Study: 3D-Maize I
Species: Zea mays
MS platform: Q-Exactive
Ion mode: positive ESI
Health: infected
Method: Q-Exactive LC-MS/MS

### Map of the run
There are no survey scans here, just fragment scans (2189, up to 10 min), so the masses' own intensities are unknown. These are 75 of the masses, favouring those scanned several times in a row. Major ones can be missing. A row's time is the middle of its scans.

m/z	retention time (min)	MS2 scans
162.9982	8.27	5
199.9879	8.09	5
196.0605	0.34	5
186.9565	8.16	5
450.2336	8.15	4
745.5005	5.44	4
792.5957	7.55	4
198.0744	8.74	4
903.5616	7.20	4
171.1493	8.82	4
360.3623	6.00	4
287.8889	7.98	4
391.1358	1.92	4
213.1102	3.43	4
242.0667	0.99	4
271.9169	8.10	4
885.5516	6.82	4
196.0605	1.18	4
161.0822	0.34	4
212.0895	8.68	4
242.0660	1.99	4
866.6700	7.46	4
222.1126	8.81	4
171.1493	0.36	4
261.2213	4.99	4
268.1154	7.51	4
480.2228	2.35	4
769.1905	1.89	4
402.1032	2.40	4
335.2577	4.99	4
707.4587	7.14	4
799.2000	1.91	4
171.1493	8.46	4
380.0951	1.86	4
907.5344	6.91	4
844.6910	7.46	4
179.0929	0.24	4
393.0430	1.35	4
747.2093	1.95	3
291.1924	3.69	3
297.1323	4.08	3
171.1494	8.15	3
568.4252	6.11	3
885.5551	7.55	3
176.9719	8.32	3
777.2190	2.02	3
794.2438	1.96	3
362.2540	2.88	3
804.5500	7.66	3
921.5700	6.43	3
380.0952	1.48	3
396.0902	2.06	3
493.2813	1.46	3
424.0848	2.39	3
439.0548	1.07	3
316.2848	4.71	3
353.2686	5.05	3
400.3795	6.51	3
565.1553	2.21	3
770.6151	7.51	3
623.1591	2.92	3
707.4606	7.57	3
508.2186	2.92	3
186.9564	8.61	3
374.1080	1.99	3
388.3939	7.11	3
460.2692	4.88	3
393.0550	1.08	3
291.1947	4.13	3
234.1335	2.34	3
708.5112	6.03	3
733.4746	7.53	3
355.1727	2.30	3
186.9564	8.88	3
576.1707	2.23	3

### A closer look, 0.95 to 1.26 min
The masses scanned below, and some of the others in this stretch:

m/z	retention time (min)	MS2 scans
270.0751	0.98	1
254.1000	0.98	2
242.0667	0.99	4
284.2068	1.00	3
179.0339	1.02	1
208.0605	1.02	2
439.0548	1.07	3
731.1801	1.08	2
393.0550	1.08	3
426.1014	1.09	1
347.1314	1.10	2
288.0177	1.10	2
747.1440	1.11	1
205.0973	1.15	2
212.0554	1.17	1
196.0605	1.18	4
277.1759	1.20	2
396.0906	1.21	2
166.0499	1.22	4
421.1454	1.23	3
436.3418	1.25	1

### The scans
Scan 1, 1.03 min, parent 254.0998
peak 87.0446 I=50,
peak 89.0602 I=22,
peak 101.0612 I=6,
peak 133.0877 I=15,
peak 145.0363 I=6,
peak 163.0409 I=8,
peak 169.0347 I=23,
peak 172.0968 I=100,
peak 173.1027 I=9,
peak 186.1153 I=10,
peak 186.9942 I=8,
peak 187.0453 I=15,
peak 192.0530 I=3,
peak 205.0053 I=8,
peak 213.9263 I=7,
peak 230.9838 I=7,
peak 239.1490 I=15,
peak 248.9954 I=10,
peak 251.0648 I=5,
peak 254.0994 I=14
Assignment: Likely formula C10H17NO5 ([M+Na]+, ion C10H17NNaO5+).
Fragment ions: 87.0446 C4H7O2+; 89.0602 C4H9O2+; 172.0968 C8H14NO3+ (loss of C2H3NaO2); 254.0994 precursor
Structure candidates for C10H17NO5 [M+Na]+, most likely first: 45% 2-[acetyl(2-acetyloxyethyl)amino]ethyl acetate, CC(=O)OCCN(CCOC(C)=O)C(C)=O; 55% other

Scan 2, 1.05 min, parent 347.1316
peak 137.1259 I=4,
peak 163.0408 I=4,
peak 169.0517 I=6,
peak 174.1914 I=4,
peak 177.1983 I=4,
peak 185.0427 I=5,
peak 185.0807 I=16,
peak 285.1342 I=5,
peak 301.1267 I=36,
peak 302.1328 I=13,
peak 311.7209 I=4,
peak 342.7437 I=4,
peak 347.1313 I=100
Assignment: Likely formula C13H24O9 ([M+Na]+, ion C13H24NaO9+).
Fragment ions: 185.0427 C6H10NaO5+; 185.0807 C9H13O4+; 301.1267 C12H22NaO7+ (loss of CH2O2); 347.1313 precursor

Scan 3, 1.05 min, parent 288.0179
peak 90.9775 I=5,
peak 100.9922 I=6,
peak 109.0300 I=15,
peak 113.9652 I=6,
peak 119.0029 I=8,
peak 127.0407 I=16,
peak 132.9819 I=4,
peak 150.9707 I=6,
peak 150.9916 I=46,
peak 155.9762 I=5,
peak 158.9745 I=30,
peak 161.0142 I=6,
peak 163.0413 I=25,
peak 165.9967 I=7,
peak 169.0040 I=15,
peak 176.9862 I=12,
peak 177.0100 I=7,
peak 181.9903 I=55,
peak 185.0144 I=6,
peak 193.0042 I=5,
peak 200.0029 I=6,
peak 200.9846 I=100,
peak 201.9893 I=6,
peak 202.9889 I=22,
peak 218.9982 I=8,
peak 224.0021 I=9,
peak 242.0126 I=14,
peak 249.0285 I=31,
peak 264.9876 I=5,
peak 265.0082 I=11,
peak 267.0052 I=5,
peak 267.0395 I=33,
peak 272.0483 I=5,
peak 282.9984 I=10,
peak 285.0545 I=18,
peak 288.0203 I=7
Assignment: Mass differences fit CH2O2 to 242.0126, C5H7NO3 to 158.9745. No confident formula. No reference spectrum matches.

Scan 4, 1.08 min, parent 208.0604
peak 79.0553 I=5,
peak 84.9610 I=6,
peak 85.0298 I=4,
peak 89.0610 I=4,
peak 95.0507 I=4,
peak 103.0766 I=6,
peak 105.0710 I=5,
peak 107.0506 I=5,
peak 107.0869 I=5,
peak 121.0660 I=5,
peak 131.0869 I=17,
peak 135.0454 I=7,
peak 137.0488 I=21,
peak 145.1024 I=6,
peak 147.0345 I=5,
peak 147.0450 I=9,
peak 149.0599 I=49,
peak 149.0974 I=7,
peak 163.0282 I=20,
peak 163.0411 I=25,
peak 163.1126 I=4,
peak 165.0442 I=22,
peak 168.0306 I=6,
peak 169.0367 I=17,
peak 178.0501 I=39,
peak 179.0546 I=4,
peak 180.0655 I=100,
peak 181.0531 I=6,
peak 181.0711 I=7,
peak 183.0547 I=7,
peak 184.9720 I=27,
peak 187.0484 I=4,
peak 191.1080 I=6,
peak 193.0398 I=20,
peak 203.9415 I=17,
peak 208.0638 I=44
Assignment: Ion formula probably C10H10NO4+.
Fragment ions: 79.0553 C6H7+; 105.0710 C8H9+; 121.0660 C8H9O+ (loss of C2HNO3); 135.0454 C8H7O2+ (loss of C2H3NO2); 147.0450 C9H7O2+ (loss of CH3NO2); 149.0599 C9H9O2+ (loss of CHNO2); 168.0306 C7H6NO4+ (loss of C3H4); 169.0367 C7H7NO4+•; 178.0501 C9H8NO3+ (loss of CH2O); 180.0655 C9H10NO3+ (loss of CO)

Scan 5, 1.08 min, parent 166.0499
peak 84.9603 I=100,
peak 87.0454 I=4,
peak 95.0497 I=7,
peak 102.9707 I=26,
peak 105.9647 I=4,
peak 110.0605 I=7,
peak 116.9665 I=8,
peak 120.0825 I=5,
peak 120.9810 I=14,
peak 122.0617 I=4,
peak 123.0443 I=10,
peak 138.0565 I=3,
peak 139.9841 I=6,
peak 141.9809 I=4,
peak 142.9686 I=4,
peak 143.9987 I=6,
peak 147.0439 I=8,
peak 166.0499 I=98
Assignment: Likely calcium adduct ion: CaC2H12N3O3+.

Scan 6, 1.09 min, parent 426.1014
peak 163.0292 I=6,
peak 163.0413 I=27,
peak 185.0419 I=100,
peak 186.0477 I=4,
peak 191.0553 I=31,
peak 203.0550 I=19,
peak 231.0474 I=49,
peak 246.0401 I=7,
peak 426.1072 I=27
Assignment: Likely formula C16H21NO11 ([M+Na]+, ion C16H21NNaO11+). Class: Organooxygen compounds. A better scan would help confirm this.
Fragment ions: 185.0419 C6H10NaO5+; 191.0553 C7H11O6+; 203.0550 C8H11O6+; 231.0474 C7H12NaO7+
Structure candidates for C16H21NO11 [M+Na]+, most likely first: 38% COc1ccc2c(c1OC)OC(OC1OC(CO)C(O)C(O)C1O)C(=O)N2O; 4% COc1ccc2c(c1)OC(O)(C1(O)C(O)OC(CO)C(O)C1O)C(=O)N2OC; 3% COc1cc2c(cc1OC)N(O)C(=O)C(OC1OC(CO)C(O)C(O)C1O)O2 (in silico); 3% COc1c(CO)ccc2c1OC(OC1OC(CO)C(O)C(O)C1O)C(=O)N2O; 52% other

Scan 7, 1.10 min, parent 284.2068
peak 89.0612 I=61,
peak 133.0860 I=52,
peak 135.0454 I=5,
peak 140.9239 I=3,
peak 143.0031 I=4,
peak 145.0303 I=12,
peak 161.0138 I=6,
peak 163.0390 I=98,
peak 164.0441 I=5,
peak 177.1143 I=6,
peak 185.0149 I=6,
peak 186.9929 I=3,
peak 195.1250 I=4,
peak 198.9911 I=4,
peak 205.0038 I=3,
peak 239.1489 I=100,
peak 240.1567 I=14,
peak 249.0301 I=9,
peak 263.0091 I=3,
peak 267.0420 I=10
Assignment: Composition C12H30NO6+; not identified further. A better scan would help confirm this.

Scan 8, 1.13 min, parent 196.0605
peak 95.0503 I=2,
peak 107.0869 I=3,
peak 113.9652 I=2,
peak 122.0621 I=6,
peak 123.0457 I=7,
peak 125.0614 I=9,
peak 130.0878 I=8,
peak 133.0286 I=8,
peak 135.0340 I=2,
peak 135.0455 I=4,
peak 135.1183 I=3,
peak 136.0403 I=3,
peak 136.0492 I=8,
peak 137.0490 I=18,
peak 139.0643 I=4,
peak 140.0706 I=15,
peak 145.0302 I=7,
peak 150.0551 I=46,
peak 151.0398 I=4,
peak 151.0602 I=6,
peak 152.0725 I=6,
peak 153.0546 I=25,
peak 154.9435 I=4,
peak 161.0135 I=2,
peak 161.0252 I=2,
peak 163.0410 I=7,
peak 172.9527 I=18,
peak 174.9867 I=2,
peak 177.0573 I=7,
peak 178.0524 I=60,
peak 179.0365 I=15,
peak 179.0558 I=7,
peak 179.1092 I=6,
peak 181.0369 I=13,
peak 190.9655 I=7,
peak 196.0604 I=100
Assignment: Likely formula C9H9NO4 ([M+H]+, ion C9H10NO4+).

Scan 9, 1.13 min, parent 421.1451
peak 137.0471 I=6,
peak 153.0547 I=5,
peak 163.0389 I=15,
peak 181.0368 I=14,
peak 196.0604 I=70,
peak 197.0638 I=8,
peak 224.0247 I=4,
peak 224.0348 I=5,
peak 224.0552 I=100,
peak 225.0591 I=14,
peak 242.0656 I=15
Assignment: [M+NH4]+ of C16H21NO11; probably COc1ccc2c(c1OC)OC(OC1OC(CO)C(O)C(O)C1O)C(=O)N2O or a near isomer. Class: Organooxygen compounds.
Fragment ions: 153.0547 C8H9O3+; 163.0389 C9H7O3+; 181.0368 C8H7NO4+•; 196.0604 C9H10NO4+; 224.0552 C10H10NO5+; 242.0656 C10H12NO6+

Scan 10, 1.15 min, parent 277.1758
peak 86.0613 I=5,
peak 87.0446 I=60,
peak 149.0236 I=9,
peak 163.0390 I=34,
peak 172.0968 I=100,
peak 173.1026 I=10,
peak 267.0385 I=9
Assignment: Ion formula probably C12H25N2O5+.
Fragment ions: 87.0446 C4H7O2+; 149.0236 C8H5O3+; 172.0968 C8H14NO3+

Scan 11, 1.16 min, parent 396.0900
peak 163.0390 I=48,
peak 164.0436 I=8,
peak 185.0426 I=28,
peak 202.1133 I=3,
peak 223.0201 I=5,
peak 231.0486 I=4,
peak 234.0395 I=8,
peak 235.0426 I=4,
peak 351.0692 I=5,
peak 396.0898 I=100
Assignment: Ion formula probably C15H19NNaO10+.
Fragment ions: 163.0390 C9H7O3+; 185.0426 C6H10NaO5+; 231.0486 C7H12NaO7+; 234.0395 C11H8NO5+; 235.0426 C6H12NaO8+; 351.0692 C14H16NaO9+ (loss of CH3NO); 396.0898 precursor
Structure candidates for C15H19NO10 [M+Na]+, most likely first: 8% DIMBOA + O-Hex, COc1ccc2c(c1)OC(OC1OC(CO)C(O)C(O)C1O)C(=O)N2O; 3% O=C(O)CNC(=O)c1ccc(O)c(OC2OC(CO)C(O)C(O)C2O)c1 (in silico); 89% other

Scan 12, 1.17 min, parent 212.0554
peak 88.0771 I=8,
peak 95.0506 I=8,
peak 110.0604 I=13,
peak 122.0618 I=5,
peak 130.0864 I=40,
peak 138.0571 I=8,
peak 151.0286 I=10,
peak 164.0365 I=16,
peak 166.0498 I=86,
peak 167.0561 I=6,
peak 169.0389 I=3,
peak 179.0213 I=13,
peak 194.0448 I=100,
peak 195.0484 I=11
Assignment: [M+H]+ of C9H9NO5, probably DIMBOA, COc1ccc2c(c1)OC(O)C(=O)N2O. Class: Benzoxazines. A better scan would help confirm this.
Fragment ions: 110.0604 C6H8NO+; 166.0498 C8H8NO3+ (loss of CH2O2); 179.0213 C8H5NO4+•; 194.0448 C9H8NO4+ (loss of H2O)
Structure candidates for C9H9NO5 [M+H]+, most likely first: 74% DIMBOA, COc1ccc2c(c1)OC(O)C(=O)N2O; 26% other

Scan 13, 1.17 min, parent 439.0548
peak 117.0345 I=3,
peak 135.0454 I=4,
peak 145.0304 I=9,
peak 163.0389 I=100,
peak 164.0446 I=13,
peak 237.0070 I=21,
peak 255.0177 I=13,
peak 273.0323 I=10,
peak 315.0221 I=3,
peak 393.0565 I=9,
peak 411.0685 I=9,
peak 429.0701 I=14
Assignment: Likely calcium adduct ion: CaC17H19O11+.

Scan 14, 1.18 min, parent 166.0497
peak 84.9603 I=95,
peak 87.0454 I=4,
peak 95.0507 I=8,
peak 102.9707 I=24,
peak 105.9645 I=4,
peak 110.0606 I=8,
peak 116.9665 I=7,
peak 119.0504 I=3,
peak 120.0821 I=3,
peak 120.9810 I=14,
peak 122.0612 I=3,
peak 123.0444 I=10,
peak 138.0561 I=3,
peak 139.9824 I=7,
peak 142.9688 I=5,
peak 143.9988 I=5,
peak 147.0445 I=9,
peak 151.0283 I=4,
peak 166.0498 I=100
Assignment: Likely calcium adduct ion: CaC2H12N3O3+.

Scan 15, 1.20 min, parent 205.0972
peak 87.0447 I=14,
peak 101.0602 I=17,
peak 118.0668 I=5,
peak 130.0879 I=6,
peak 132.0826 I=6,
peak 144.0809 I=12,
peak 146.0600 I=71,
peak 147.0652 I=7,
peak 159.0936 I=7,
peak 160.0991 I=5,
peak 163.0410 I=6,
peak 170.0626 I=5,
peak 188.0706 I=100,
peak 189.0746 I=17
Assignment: [M+H]+ of C11H12N2O2, probably Tryptophan, NC(Cc1c[nH]c2ccccc12)C(=O)O. Class: Indoles and derivatives. A better scan would help confirm this.
Fragment ions: 87.0447 C4H7O2+; 101.0602 C5H9O2+; 144.0809 C10H10N+ (loss of CH3NO2); 146.0600 C9H8NO+ (loss of C2H5NO); 188.0706 C11H10NO2+ (loss of NH3)
Structure candidates for C11H12N2O2 [M+H]+, most likely first: 82% Tryptophan, NC(Cc1c[nH]c2ccccc12)C(=O)O; 18% other

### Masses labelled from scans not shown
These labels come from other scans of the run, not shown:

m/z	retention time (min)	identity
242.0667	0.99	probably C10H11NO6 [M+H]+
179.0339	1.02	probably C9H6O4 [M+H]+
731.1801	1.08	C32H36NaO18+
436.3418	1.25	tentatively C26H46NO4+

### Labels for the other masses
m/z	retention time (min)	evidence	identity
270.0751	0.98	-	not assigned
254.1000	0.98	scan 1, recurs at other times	probably C10H17NO5 [M+Na]+ (perhaps background, or a peak's tail)
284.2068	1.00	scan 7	probably C12H30NO6+
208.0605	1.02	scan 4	tentatively C10H10NO4+
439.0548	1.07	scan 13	probably a calcium adduct ion
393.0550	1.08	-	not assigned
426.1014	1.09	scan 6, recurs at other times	probably C16H21NO11 [M+Na]+ (perhaps background, or a peak's tail)
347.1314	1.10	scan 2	probably C13H24O9 [M+Na]+
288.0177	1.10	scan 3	not assigned
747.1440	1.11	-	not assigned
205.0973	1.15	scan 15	likely Tryptophan, C11H12N2O2 [M+H]+
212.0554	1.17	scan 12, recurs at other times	likely DIMBOA, C9H9NO5 [M+H]+ (perhaps background, or a peak's tail)
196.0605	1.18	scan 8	probably C9H9NO4 [M+H]+
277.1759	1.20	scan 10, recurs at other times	tentatively C12H25N2O5+ (perhaps background, or a peak's tail)
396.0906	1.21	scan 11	tentatively C15H19NNaO10+
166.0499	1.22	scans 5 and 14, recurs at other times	probably a calcium adduct ion (perhaps background, or a peak's tail)
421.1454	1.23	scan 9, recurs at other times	likely COc1ccc2c(c1OC)OC(OC1OC(CO)C(O)C(O)C1O)C(=O)N2O or an isomer, C16H21NO11 [M+NH4]+ (perhaps background, or a peak's tail)